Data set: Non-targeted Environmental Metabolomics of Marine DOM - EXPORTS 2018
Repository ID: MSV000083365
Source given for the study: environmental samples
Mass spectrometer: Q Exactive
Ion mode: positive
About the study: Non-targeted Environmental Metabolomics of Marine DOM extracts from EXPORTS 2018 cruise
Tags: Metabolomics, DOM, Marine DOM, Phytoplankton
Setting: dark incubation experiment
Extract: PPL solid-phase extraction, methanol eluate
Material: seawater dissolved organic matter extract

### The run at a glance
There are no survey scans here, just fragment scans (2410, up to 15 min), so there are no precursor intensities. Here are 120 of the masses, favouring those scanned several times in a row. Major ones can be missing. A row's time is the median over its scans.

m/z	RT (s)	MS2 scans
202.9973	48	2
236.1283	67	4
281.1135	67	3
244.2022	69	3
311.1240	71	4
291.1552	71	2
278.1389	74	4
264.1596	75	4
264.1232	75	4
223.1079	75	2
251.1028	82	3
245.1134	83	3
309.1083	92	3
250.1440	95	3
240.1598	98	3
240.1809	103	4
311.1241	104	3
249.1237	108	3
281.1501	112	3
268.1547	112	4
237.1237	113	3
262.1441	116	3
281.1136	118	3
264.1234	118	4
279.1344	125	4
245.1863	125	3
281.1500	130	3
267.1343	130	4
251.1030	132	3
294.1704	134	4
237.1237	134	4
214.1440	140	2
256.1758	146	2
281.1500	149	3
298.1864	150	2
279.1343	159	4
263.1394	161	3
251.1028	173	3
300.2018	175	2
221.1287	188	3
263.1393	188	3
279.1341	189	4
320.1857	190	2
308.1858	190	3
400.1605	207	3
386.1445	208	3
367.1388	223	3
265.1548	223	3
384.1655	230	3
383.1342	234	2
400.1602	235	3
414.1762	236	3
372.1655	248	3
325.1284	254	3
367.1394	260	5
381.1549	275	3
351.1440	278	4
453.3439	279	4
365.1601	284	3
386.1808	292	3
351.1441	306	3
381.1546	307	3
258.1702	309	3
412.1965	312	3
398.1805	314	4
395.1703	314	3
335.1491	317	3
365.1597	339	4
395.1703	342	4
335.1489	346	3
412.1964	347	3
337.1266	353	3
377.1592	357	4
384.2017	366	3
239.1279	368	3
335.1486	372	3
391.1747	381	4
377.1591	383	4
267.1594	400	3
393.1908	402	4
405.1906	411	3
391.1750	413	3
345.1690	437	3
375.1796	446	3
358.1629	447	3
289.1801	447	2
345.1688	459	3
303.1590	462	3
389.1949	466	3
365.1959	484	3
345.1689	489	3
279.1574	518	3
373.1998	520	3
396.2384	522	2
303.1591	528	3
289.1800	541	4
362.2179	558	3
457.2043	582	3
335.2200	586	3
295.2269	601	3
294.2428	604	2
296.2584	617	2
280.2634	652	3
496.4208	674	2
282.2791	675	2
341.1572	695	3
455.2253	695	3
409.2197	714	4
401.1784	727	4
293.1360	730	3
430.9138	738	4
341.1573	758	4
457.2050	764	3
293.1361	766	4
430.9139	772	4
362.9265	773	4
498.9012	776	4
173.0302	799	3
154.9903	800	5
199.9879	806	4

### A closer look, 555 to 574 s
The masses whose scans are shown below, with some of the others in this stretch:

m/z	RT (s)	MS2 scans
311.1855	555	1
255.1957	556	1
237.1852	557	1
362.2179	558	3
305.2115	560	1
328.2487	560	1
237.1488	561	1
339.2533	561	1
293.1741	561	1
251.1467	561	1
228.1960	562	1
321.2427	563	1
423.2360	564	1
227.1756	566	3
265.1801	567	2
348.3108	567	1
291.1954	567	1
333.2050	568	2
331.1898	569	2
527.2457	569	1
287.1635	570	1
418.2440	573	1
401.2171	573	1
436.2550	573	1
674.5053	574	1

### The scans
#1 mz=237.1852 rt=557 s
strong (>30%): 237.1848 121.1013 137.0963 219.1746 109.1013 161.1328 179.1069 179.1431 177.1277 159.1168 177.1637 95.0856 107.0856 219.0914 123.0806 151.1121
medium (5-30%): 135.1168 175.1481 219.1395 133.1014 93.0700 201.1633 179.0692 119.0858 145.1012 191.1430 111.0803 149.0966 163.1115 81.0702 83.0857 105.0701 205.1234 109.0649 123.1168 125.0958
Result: Composition C15H25O2+; not identified further. Estimated probability 1.00.
Assigned peaks: 237.1848: C15H25O2+ precursor; 219.1746: C15H23O+ (loss of H2O); 201.1633: C15H21+ (loss of 2 H2O); 191.1430: C13H19O+ (loss of C2H6O); 179.1431: C12H19O+ (loss of C3H6O); 179.1069: C11H15O2+ (loss of C4H10); 177.1637: C13H21+ (loss of C2H4O2); 177.1277: C12H17O+ (loss of C3H8O); 175.1481: C13H19+ (loss of C2H6O2); 163.1115: C11H15O+ (loss of C4H10O); 161.1328: C12H17+ (loss of C3H8O2); 159.1168: C12H15+; 151.1121: C10H15O+ (loss of C5H10O); 149.0966: C10H13O+ (loss of C5H12O); 137.0963: C9H13O+ (loss of C6H12O); 135.1168: C10H15+ (loss of C5H10O2); 133.1014: C10H13+ (loss of C5H12O2); 125.0958: C8H13O+ (loss of C7H12O); 123.1168: C9H15+ (loss of C6H10O2); 119.0858: C9H11+ (loss of C6H14O2); 111.0803: C7H11O+ (loss of C8H14O); 109.1013: C8H13+ (loss of C7H12O2); 109.0649: C7H9O+ (loss of C8H16O); 107.0856: C8H11+ (loss of C7H14O2); 105.0701: C8H9+ (loss of C7H16O2); 95.0856: C7H11+ (loss of C8H14O2); 93.0700: C7H9+ (loss of C8H16O2); 83.0857: C6H11+ (loss of C9H14O2); 81.0702: C6H9+ (loss of C9H16O2)

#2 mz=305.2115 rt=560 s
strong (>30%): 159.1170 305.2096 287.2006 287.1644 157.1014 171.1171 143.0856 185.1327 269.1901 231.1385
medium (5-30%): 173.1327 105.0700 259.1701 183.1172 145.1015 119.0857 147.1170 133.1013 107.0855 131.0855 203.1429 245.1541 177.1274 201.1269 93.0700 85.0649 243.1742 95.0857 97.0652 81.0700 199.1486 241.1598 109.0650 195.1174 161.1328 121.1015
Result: Composition C19H29O3+; not identified further. Estimated probability 1.00.
Assigned peaks: 305.2096: C19H29O3+ precursor; 287.2006: C19H27O2+ (loss of H2O); 269.1901: C19H25O+ (loss of 2 H2O); 259.1701: C17H23O2+ (loss of C2H6O); 245.1541: C16H21O2+ (loss of C3H8O); 243.1742: C17H23O+ (loss of C2H6O2); 241.1598: C17H21O+; 231.1385: C15H19O2+ (loss of C4H10O); 203.1429: C14H19O+ (loss of C5H10O2); 201.1269: C14H17O+ (loss of C5H12O2); 199.1486: C15H19+ (loss of C4H10O3); 185.1327: C14H17+ (loss of C5H12O3); 177.1274: C12H17O+ (loss of C7H12O2); 173.1327: C13H17+ (loss of C6H12O3); 171.1171: C13H15+ (loss of C6H14O3); 161.1328: C12H17+ (loss of C7H12O3); 159.1170: C12H15+ (loss of C7H14O3); 157.1014: C12H13+ (loss of C7H16O3); 147.1170: C11H15+ (loss of C8H14O3); 145.1015: C11H13+ (loss of C8H16O3); 143.0856: C11H11+ (loss of C8H18O3); 133.1013: C10H13+ (loss of C9H16O3); 131.0855: C10H11+ (loss of C9H18O3); 119.0857: C9H11+ (loss of C10H18O3); 109.0650: C7H9O+ (loss of C12H20O2); 107.0855: C8H11+ (loss of C11H18O3); 105.0700: C8H9+; 97.0652: C6H9O+; 95.0857: C7H11+; 93.0700: C7H9+; 85.0649: C5H9O+; 81.0700: C6H9+

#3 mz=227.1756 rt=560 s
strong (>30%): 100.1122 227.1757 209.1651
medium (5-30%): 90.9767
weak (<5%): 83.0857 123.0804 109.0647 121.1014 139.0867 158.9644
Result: Composition C12H23N2O2+; not identified further. Estimated probability 1.00.
Assigned peaks: 227.1757: C12H23N2O2+ precursor; 209.1651: C12H21N2O+ (loss of H2O); 100.1122: C6H14N+ (loss of C6H9NO2); 83.0857: C6H11+ (loss of C6H12N2O2)

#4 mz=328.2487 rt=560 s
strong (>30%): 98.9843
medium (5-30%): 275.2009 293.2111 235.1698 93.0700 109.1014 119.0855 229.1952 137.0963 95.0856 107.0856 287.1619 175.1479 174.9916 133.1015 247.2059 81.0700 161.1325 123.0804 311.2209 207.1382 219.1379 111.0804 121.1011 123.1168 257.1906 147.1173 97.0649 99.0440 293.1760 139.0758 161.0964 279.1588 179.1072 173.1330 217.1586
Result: Tentative composition C18H34NO4+. Estimated probability 0.58.
Assigned peaks: 311.2209: C18H31O4+ (loss of NH3); 293.2111: C18H29O3+ (loss of H2O + NH3); 275.2009: C18H27O2+ (loss of 2 H2O + NH3); 257.1906: C18H25O+; 247.2059: C17H27O+; 235.1698: C15H23O2+; 229.1952: C17H25+; 217.1586: C15H21O+; 179.1072: C11H15O2+; 175.1479: C13H19+; 173.1330: C13H17+; 161.1325: C12H17+; 161.0964: C11H13O+; 147.1173: C11H15+; 139.0758: C8H11O2+ (loss of C10H23NO2); 137.0963: C9H13O+ (loss of C9H21NO3); 133.1015: C10H13+; 123.1168: C9H15+; 119.0855: C9H11+; 111.0804: C7H11O+; 109.1014: C8H13+; 107.0856: C8H11+; 99.0440: C5H7O2+; 97.0649: C6H9O+; 95.0856: C7H11+; 93.0700: C7H9+; 81.0700: C6H9+

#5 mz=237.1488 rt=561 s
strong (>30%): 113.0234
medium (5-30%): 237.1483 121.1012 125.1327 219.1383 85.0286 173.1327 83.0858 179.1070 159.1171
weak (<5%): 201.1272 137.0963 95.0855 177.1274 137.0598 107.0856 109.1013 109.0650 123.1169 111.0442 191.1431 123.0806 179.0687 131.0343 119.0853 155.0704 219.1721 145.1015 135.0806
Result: Composition C14H21O3+; not identified further. Estimated probability 1.00.
Assigned peaks: 237.1483: C14H21O3+ precursor; 219.1383: C14H19O2+ (loss of H2O); 201.1272: C14H17O+ (loss of 2 H2O); 179.1070: C11H15O2+ (loss of C3H6O); 177.1274: C12H17O+ (loss of C2H4O2); 173.1327: C13H17+ (loss of CH2O2 + H2O); 159.1171: C12H15+ (loss of C2H6O3); 137.0963: C9H13O+ (loss of C5H8O2); 137.0598: C8H9O2+ (loss of C6H12O); 125.1327: C9H17+ (loss of C5H4O3); 113.0234: C5H5O3+ (loss of C9H16); 95.0855: C7H11+ (loss of C7H10O3); 85.0286: C4H5O2+ (loss of C10H16O); 83.0858: C6H11+ (loss of C8H10O3)

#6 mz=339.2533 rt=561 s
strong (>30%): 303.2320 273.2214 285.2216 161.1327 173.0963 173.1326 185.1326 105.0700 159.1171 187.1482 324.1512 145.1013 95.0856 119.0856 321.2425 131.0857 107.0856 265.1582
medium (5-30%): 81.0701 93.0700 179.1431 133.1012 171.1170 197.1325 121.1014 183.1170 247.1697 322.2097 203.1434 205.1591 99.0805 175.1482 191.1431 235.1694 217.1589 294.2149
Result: Composition C20H35O4+; not identified further. Estimated probability 1.00.
Assigned peaks: 321.2425: C20H33O3+ (loss of H2O); 303.2320: C20H31O2+ (loss of 2 H2O); 285.2216: C20H29O+ (loss of 3 H2O); 273.2214: C19H29O+; 235.1694: C15H23O2+ (loss of C5H12O2); 205.1591: C14H21O+ (loss of C6H14O3); 191.1431: C13H19O+ (loss of C7H16O3); 185.1326: C14H17+; 183.1170: C14H15+; 179.1431: C12H19O+ (loss of C8H16O3); 175.1482: C13H19+ (loss of C7H16O4); 173.1326: C13H17+; 173.0963: C12H13O+; 171.1170: C13H15+; 161.1327: C12H17+ (loss of C8H18O4); 159.1171: C12H15+; 145.1013: C11H13+; 133.1012: C10H13+; 131.0857: C10H11+; 119.0856: C9H11+; 107.0856: C8H11+; 105.0700: C8H9+; 99.0805: C6H11O+; 95.0856: C7H11+; 93.0700: C7H9+; 81.0701: C6H9+

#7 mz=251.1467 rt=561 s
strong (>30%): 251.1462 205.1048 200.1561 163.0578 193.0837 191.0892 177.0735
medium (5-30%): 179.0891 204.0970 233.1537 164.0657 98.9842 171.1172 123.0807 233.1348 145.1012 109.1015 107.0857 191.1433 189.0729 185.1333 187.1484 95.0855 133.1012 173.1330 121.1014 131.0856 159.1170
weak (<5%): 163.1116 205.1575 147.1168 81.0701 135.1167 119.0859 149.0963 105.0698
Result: Tentative composition C15H23OS+. Estimated probability 0.76.
Assigned peaks: 251.1462: C15H23OS+ precursor; 205.1048: C13H17S+ (loss of C2H6O); 204.0970: C13H16S+•; 200.1561: C15H20+•; 191.1433: C13H19O+ (loss of C2H4S); 191.0892: C12H15S+ (loss of C3H8O); 189.0729: C12H13S+; 187.1484: C14H19+ (loss of CH4OS); 185.1333: C14H17+; 179.0891: C11H15S+ (loss of C4H8O); 177.0735: C11H13S+ (loss of C4H10O); 173.1330: C13H17+ (loss of C2H6OS); 171.1172: C13H15+; 164.0657: C10H12S+•; 163.1116: C11H15O+ (loss of C4H8S); 163.0578: C10H11S+ (loss of C5H12O); 159.1170: C12H15+ (loss of C3H8OS); 149.0963: C10H13O+ (loss of C5H10S); 147.1168: C11H15+ (loss of C4H8OS); 145.1012: C11H13+ (loss of C4H10OS); 135.1167: C10H15+ (loss of C5H8OS); 133.1012: C10H13+ (loss of C5H10OS); 131.0856: C10H11+ (loss of C5H12OS); 119.0859: C9H11+ (loss of C6H12OS); 109.1015: C8H13+ (loss of C7H10OS); 107.0857: C8H11+ (loss of C7H12OS); 105.0698: C8H9+ (loss of C7H14OS); 95.0855: C7H11+ (loss of C8H12OS); 81.0701: C6H9+ (loss of C9H14OS)

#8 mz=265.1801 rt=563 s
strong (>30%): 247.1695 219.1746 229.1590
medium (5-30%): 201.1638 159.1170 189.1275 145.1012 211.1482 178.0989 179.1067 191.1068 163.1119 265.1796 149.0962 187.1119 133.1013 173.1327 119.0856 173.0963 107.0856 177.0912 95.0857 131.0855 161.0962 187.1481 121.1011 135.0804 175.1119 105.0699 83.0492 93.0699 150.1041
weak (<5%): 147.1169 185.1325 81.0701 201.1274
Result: Ion C16H25O3+, likely [M+H]+ of C16H24O3; structure open. Estimated probability 0.90.
Assigned peaks: 265.1796: C16H25O3+ precursor; 247.1695: C16H23O2+ (loss of H2O); 229.1590: C16H21O+ (loss of 2 H2O); 219.1746: C15H23O+ (loss of CH2O2); 211.1482: C16H19+ (loss of 3 H2O); 201.1638: C15H21+ (loss of CH2O2 + H2O); 201.1274: C14H17O+; 191.1068: C12H15O2+ (loss of C4H10O); 189.1275: C13H17O+ (loss of C3H8O2); 187.1481: C14H19+ (loss of C2H6O3); 187.1119: C13H15O+; 185.1325: C14H17+; 179.1067: C11H15O2+ (loss of C5H10O); 178.0989: C11H14O2+•; 177.0912: C11H13O2+ (loss of C5H12O); 175.1119: C12H15O+ (loss of C4H10O2); 173.1327: C13H17+ (loss of C3H8O3); 163.1119: C11H15O+ (loss of C5H10O2); 161.0962: C11H13O+ (loss of C5H12O2); 159.1170: C12H15+ (loss of C4H10O3); 149.0962: C10H13O+ (loss of C6H12O2); 147.1169: C11H15+ (loss of C5H10O3); 145.1012: C11H13+ (loss of C5H12O3); 135.0804: C9H11O+ (loss of C7H14O2); 133.1013: C10H13+ (loss of C6H12O3); 131.0855: C10H11+ (loss of C6H14O3); 119.0856: C9H11+ (loss of C7H14O3); 107.0856: C8H11+ (loss of C8H14O3); 105.0699: C8H9+ (loss of C8H16O3); 95.0857: C7H11+ (loss of C9H14O3); 93.0699: C7H9+ (loss of C9H16O3); 83.0492: C5H7O+ (loss of C11H18O2); 81.0701: C6H9+ (loss of C10H16O3)

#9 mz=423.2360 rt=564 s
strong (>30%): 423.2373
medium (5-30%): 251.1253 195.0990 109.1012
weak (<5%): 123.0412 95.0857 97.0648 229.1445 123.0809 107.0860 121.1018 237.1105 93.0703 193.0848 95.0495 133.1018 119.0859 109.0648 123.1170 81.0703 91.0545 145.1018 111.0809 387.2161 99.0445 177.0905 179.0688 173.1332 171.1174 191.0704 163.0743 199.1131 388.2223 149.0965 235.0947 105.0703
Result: Ion C21H36NaO7+, likely [M+Na]+ of C21H36O7; structure open. Estimated probability 0.95.
Assigned peaks: 423.2373: C21H36NaO7+ precursor; 251.1253: C12H20NaO4+ (loss of C9H16O3); 237.1105: C11H18NaO4+ (loss of C10H18O3); 235.0947: C11H16NaO4+ (loss of C10H20O3); 229.1445: C12H21O4+ (loss of C9H15NaO3); 195.0990: C9H16NaO3+; 191.0704: C11H11O3+; 179.0688: C8H12NaO3+; 177.0905: C11H13O2+; 173.1332: C13H17+; 171.1174: C13H15+; 149.0965: C10H13O+; 145.1018: C11H13+; 133.1018: C10H13+; 123.1170: C9H15+; 123.0412: C5H8NaO2+; 119.0859: C9H11+; 111.0809: C7H11O+; 109.1012: C8H13+; 109.0648: C7H9O+; 107.0860: C8H11+; 105.0703: C8H9+; 99.0445: C5H7O2+; 97.0648: C6H9O+; 95.0857: C7H11+; 95.0495: C6H7O+; 93.0703: C7H9+; 91.0545: C7H7+; 81.0703: C6H9+

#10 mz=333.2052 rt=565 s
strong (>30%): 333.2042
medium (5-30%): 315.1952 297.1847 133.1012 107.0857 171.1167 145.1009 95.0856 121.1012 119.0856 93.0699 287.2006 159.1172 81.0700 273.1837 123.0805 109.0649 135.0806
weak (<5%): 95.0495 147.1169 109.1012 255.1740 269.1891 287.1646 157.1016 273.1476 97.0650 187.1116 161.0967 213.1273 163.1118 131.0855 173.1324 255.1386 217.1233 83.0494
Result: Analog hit: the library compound | CC1CCC2(CO)C(C(=O)O)=CCCC2C1(C)CCC(CO)CCO | [M+H-2H2O]+ | delta +13.9793 | +O -H2. (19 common, 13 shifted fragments) Ion formula C20H29O4+. Treat the relationship as a lead only.
Assigned peaks: 333.2042: C20H29O4+ precursor; 315.1952: C20H27O3+ (loss of H2O); 297.1847: C20H25O2+ (loss of 2 H2O); 287.2006: C19H27O2+ (loss of CH2O2); 217.1233: C14H17O2+ (loss of C6H12O2); 213.1273: C15H17O+ (loss of C5H12O3); 187.1116: C13H15O+ (loss of C7H14O3); 173.1324: C13H17+ (loss of C7H12O4); 171.1167: C13H15+ (loss of C7H14O4); 163.1118: C11H15O+ (loss of C9H14O3); 161.0967: C11H13O+ (loss of C9H16O3); 159.1172: C12H15+ (loss of C8H14O4); 157.1016: C12H13+ (loss of C8H16O4); 147.1169: C11H15+ (loss of C9H14O4); 145.1009: C11H13+ (loss of C9H16O4); 135.0806: C9H11O+ (loss of C11H18O3); 133.1012: C10H13+; 131.0855: C10H11+; 119.0856: C9H11+; 109.1012: C8H13+; 109.0649: C7H9O+; 107.0857: C8H11+; 97.0650: C6H9O+; 95.0856: C7H11+; 95.0495: C6H7O+; 93.0699: C7H9+; 83.0494: C5H7O+; 81.0700: C6H9+

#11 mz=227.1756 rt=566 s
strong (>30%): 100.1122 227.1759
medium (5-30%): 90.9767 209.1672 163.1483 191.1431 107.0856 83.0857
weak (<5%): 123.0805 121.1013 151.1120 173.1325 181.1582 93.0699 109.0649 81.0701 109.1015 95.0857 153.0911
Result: Composition C12H23N2O2+; not identified further. Estimated probability 1.00.
Assigned peaks: 227.1759: C12H23N2O2+ precursor; 107.0856: C8H11+ (loss of C4H12N2O2); 100.1122: C6H14N+ (loss of C6H9NO2); 83.0857: C6H11+ (loss of C6H12N2O2)

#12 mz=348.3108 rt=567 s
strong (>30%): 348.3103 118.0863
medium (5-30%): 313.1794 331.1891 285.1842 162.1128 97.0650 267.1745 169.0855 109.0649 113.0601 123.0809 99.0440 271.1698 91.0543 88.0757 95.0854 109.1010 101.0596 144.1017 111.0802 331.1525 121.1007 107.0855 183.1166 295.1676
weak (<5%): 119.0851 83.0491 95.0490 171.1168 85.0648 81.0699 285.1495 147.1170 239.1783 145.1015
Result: Ion C19H42NO4+, likely [M+H]+ of C19H41NO4; structure open. Estimated probability 0.91.
Candidates for C19H41NO4 [M+H]+, with the chance of each: 0.22 1-[bis(2-hydroxyethyl)amino]-3-dodecoxypropan-2-ol, CCCCCCCCCCCCOCC(O)CN(CCO)CCO; 0.78 not listed
Assigned peaks: 348.3103: C19H42NO4+ precursor; 162.1128: C7H16NO3+ (loss of C12H26O); 147.1170: C11H15+; 145.1015: C11H13+; 144.1017: C7H14NO2+; 119.0851: C9H11+; 118.0863: C5H12NO2+; 113.0601: C6H9O2+; 111.0802: C7H11O+; 109.1010: C8H13+; 109.0649: C7H9O+; 107.0855: C8H11+; 101.0596: C5H9O2+; 99.0440: C5H7O2+; 97.0650: C6H9O+; 95.0854: C7H11+; 95.0490: C6H7O+; 91.0543: C7H7+; 88.0757: C4H10NO+; 85.0648: C5H9O+; 83.0491: C5H7O+; 81.0699: C6H9+

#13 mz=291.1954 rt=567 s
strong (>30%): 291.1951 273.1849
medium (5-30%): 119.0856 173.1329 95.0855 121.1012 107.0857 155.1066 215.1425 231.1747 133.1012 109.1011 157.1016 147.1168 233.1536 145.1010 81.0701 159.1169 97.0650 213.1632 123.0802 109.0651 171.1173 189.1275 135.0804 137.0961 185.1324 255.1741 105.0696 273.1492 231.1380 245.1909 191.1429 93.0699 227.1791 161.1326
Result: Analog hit: Damsin | C=C1C(=O)OC2C1CCC(C)C1CCC(=O)C12C | [M+H]+ | delta +42.0470 | +C3H6. 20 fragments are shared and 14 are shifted. So [M+H]+ of C18H26O3. The scaffold is a hypothesis.
Assigned peaks: 291.1951: C18H27O3+ precursor; 273.1849: C18H25O2+ (loss of H2O); 255.1741: C18H23O+ (loss of 2 H2O); 245.1909: C17H25O+ (loss of CH2O2); 233.1536: C15H21O2+ (loss of C3H6O); 231.1747: C16H23O+ (loss of C2H4O2); 231.1380: C15H19O2+ (loss of C3H8O); 227.1791: C17H23+ (loss of CH2O2 + H2O); 215.1425: C15H19O+ (loss of C3H8O2); 213.1632: C16H21+ (loss of C2H6O3); 189.1275: C13H17O+ (loss of C5H10O2); 185.1324: C14H17+ (loss of C4H10O3); 173.1329: C13H17+ (loss of C5H10O3); 171.1173: C13H15+ (loss of C5H12O3); 161.1326: C12H17+ (loss of C6H10O3); 159.1169: C12H15+ (loss of C6H12O3); 157.1016: C12H13+ (loss of C6H14O3); 147.1168: C11H15+ (loss of C7H12O3); 145.1010: C11H13+ (loss of C7H14O3); 137.0961: C9H13O+ (loss of C9H14O2); 135.0804: C9H11O+ (loss of C9H16O2); 133.1012: C10H13+ (loss of C8H14O3); 119.0856: C9H11+ (loss of C9H16O3); 109.1011: C8H13+ (loss of C10H14O3); 109.0651: C7H9O+ (loss of C11H18O2); 107.0857: C8H11+ (loss of C10H16O3); 105.0696: C8H9+ (loss of C10H18O3); 97.0650: C6H9O+ (loss of C12H18O2); 95.0855: C7H11+ (loss of C11H16O3); 93.0699: C7H9+ (loss of C11H18O3); 81.0701: C6H9+

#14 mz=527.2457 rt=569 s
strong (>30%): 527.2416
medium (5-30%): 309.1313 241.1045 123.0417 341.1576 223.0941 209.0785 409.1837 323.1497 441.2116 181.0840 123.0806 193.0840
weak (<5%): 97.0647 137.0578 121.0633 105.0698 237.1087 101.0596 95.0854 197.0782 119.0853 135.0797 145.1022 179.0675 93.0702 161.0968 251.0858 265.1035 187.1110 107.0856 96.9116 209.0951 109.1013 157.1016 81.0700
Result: By mass alone: 157.1016 C12H13+, 119.0853 C9H11+, 109.1013 C8H13+, 107.0856 C8H11+, 105.0698 C8H9+, 101.0596 C5H9O2+, 97.0647 C6H9O+, 95.0854 C7H11+, 93.0702 C7H9+, 81.0700 C6H9+. Formula candidates: C24H40NaO11+, score 0.26.

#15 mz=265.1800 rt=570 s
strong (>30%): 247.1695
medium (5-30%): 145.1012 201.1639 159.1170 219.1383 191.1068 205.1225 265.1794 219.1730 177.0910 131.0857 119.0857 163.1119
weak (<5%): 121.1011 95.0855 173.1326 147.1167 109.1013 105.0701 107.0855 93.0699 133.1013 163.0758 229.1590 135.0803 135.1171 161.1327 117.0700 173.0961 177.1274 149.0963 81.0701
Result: Ion C16H25O3+, likely [M+H]+ of C16H24O3; structure open. Estimated probability 0.90.
Assigned peaks: 265.1794: C16H25O3+ precursor; 247.1695: C16H23O2+ (loss of H2O); 219.1383: C14H19O2+ (loss of C2H6O); 205.1225: C13H17O2+ (loss of C3H8O); 201.1639: C15H21+ (loss of CH2O2 + H2O); 191.1068: C12H15O2+ (loss of C4H10O); 177.0910: C11H13O2+ (loss of C5H12O); 163.1119: C11H15O+ (loss of C5H10O2); 159.1170: C12H15+ (loss of C4H10O3); 145.1012: C11H13+ (loss of C5H12O3); 131.0857: C10H11+ (loss of C6H14O3); 119.0857: C9H11+ (loss of C7H14O3)

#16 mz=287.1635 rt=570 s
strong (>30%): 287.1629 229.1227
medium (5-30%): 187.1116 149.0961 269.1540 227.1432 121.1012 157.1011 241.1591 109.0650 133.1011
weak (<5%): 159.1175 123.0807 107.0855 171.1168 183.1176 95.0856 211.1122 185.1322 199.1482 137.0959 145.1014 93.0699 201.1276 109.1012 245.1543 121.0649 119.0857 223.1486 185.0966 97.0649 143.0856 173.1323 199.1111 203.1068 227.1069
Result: Composition C18H23O3+; not identified further. Estimated probability 1.00.
Assigned peaks: 287.1629: C18H23O3+ precursor; 269.1540: C18H21O2+ (loss of H2O); 245.1543: C16H21O2+ (loss of C2H2O); 241.1591: C17H21O+ (loss of CH2O2); 229.1227: C15H17O2+ (loss of C3H6O); 227.1432: C16H19O+ (loss of C2H4O2); 227.1069: C15H15O2+ (loss of C3H8O); 223.1486: C17H19+ (loss of CH2O2 + H2O); 211.1122: C15H15O+ (loss of C3H8O2); 203.1068: C13H15O2+ (loss of C5H8O); 201.1276: C14H17O+ (loss of C4H6O2); 199.1482: C15H19+ (loss of C3H4O3); 199.1111: C14H15O+ (loss of C4H8O2); 187.1116: C13H15O+ (loss of C5H8O2); 185.1322: C14H17+ (loss of C4H6O3); 185.0966: C13H13O+ (loss of C5H10O2); 183.1176: C14H15+ (loss of C4H8O3); 173.1323: C13H17+ (loss of C5H6O3); 171.1168: C13H15+ (loss of C5H8O3); 159.1175: C12H15+ (loss of C6H8O3); 157.1011: C12H13+ (loss of C6H10O3); 149.0961: C10H13O+ (loss of C8H10O2); 145.1014: C11H13+ (loss of C7H10O3); 143.0856: C11H11+ (loss of C7H12O3); 137.0959: C9H13O+ (loss of C9H10O2); 133.1011: C10H13+ (loss of C8H10O3); 121.0649: C8H9O+ (loss of C10H14O2); 119.0857: C9H11+ (loss of C9H12O3); 109.1012: C8H13+ (loss of C10H10O3); 109.0650: C7H9O+ (loss of C11H14O2); 107.0855: C8H11+ (loss of C10H12O3); 97.0649: C6H9O+ (loss of C12H14O2); 95.0856: C7H11+ (loss of C11H12O3); 93.0699: C7H9+ (loss of C11H14O3)

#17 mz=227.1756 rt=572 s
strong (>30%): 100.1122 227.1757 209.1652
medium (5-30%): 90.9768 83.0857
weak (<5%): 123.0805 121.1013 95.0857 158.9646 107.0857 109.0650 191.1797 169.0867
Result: Composition C12H23N2O2+; not identified further. Estimated probability 1.00.
Assigned peaks: 227.1757: C12H23N2O2+ precursor; 209.1652: C12H21N2O+ (loss of H2O); 100.1122: C6H14N+ (loss of C6H9NO2); 83.0857: C6H11+ (loss of C6H12N2O2)

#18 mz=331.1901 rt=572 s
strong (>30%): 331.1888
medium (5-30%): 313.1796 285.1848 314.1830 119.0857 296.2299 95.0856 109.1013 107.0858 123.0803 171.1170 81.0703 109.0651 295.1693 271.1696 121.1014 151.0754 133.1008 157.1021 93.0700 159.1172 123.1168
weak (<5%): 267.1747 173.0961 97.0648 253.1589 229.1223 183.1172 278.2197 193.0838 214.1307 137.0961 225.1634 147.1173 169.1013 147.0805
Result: Composition C20H27O4+; not identified further. Estimated probability 0.97.
Assigned peaks: 331.1888: C20H27O4+ precursor; 313.1796: C20H25O3+ (loss of H2O); 295.1693: C20H23O2+ (loss of 2 H2O); 285.1848: C19H25O2+ (loss of CH2O2); 271.1696: C18H23O2+ (loss of C2H4O2); 267.1747: C19H23O+ (loss of CH2O2 + H2O); 253.1589: C18H21O+ (loss of C2H6O3); 229.1223: C15H17O2+ (loss of C5H10O2); 225.1634: C17H21+ (loss of C3H6O4); 183.1172: C14H15+ (loss of C6H12O4); 173.0961: C12H13O+ (loss of C8H14O3); 171.1170: C13H15+ (loss of C7H12O4); 169.1013: C13H13+ (loss of C7H14O4); 159.1172: C12H15+ (loss of C8H12O4); 157.1021: C12H13+ (loss of C8H14O4); 151.0754: C9H11O2+ (loss of C11H16O2); 147.1173: C11H15+ (loss of C9H12O4); 147.0805: C10H11O+ (loss of C10H16O3); 137.0961: C9H13O+ (loss of C11H14O3); 133.1008: C10H13+ (loss of C10H14O4); 123.1168: C9H15+; 119.0857: C9H11+; 109.1013: C8H13+; 109.0651: C7H9O+; 107.0858: C8H11+; 97.0648: C6H9O+; 95.0856: C7H11+; 93.0700: C7H9+; 81.0703: C6H9+

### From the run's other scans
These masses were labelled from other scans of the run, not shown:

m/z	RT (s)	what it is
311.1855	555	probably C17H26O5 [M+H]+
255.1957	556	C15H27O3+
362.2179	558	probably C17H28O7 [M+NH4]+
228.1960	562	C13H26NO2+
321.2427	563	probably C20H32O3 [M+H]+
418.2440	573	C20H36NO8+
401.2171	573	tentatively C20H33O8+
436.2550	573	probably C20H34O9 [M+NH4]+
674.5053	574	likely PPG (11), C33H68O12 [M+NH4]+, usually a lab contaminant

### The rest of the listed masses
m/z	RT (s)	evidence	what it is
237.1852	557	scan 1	C15H25O2+
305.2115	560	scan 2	C19H29O3+
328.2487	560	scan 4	tentatively C18H34NO4+
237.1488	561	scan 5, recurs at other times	C14H21O3+ (perhaps background, or a peak's tail)
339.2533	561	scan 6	C20H35O4+
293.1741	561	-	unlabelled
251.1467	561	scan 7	tentatively C15H23OS+
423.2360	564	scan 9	probably C21H36O7 [M+Na]+
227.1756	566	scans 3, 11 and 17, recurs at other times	C12H23N2O2+ (perhaps background, or a peak's tail)
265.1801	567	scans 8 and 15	probably C16H24O3 [M+H]+
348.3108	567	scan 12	probably C19H41NO4 [M+H]+
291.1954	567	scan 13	probably C18H26O3 [M+H]+
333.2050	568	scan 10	C20H29O4+
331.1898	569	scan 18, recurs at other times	C20H27O4+ (perhaps background, or a peak's tail)
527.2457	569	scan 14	unlabelled
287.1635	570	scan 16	C18H23O3+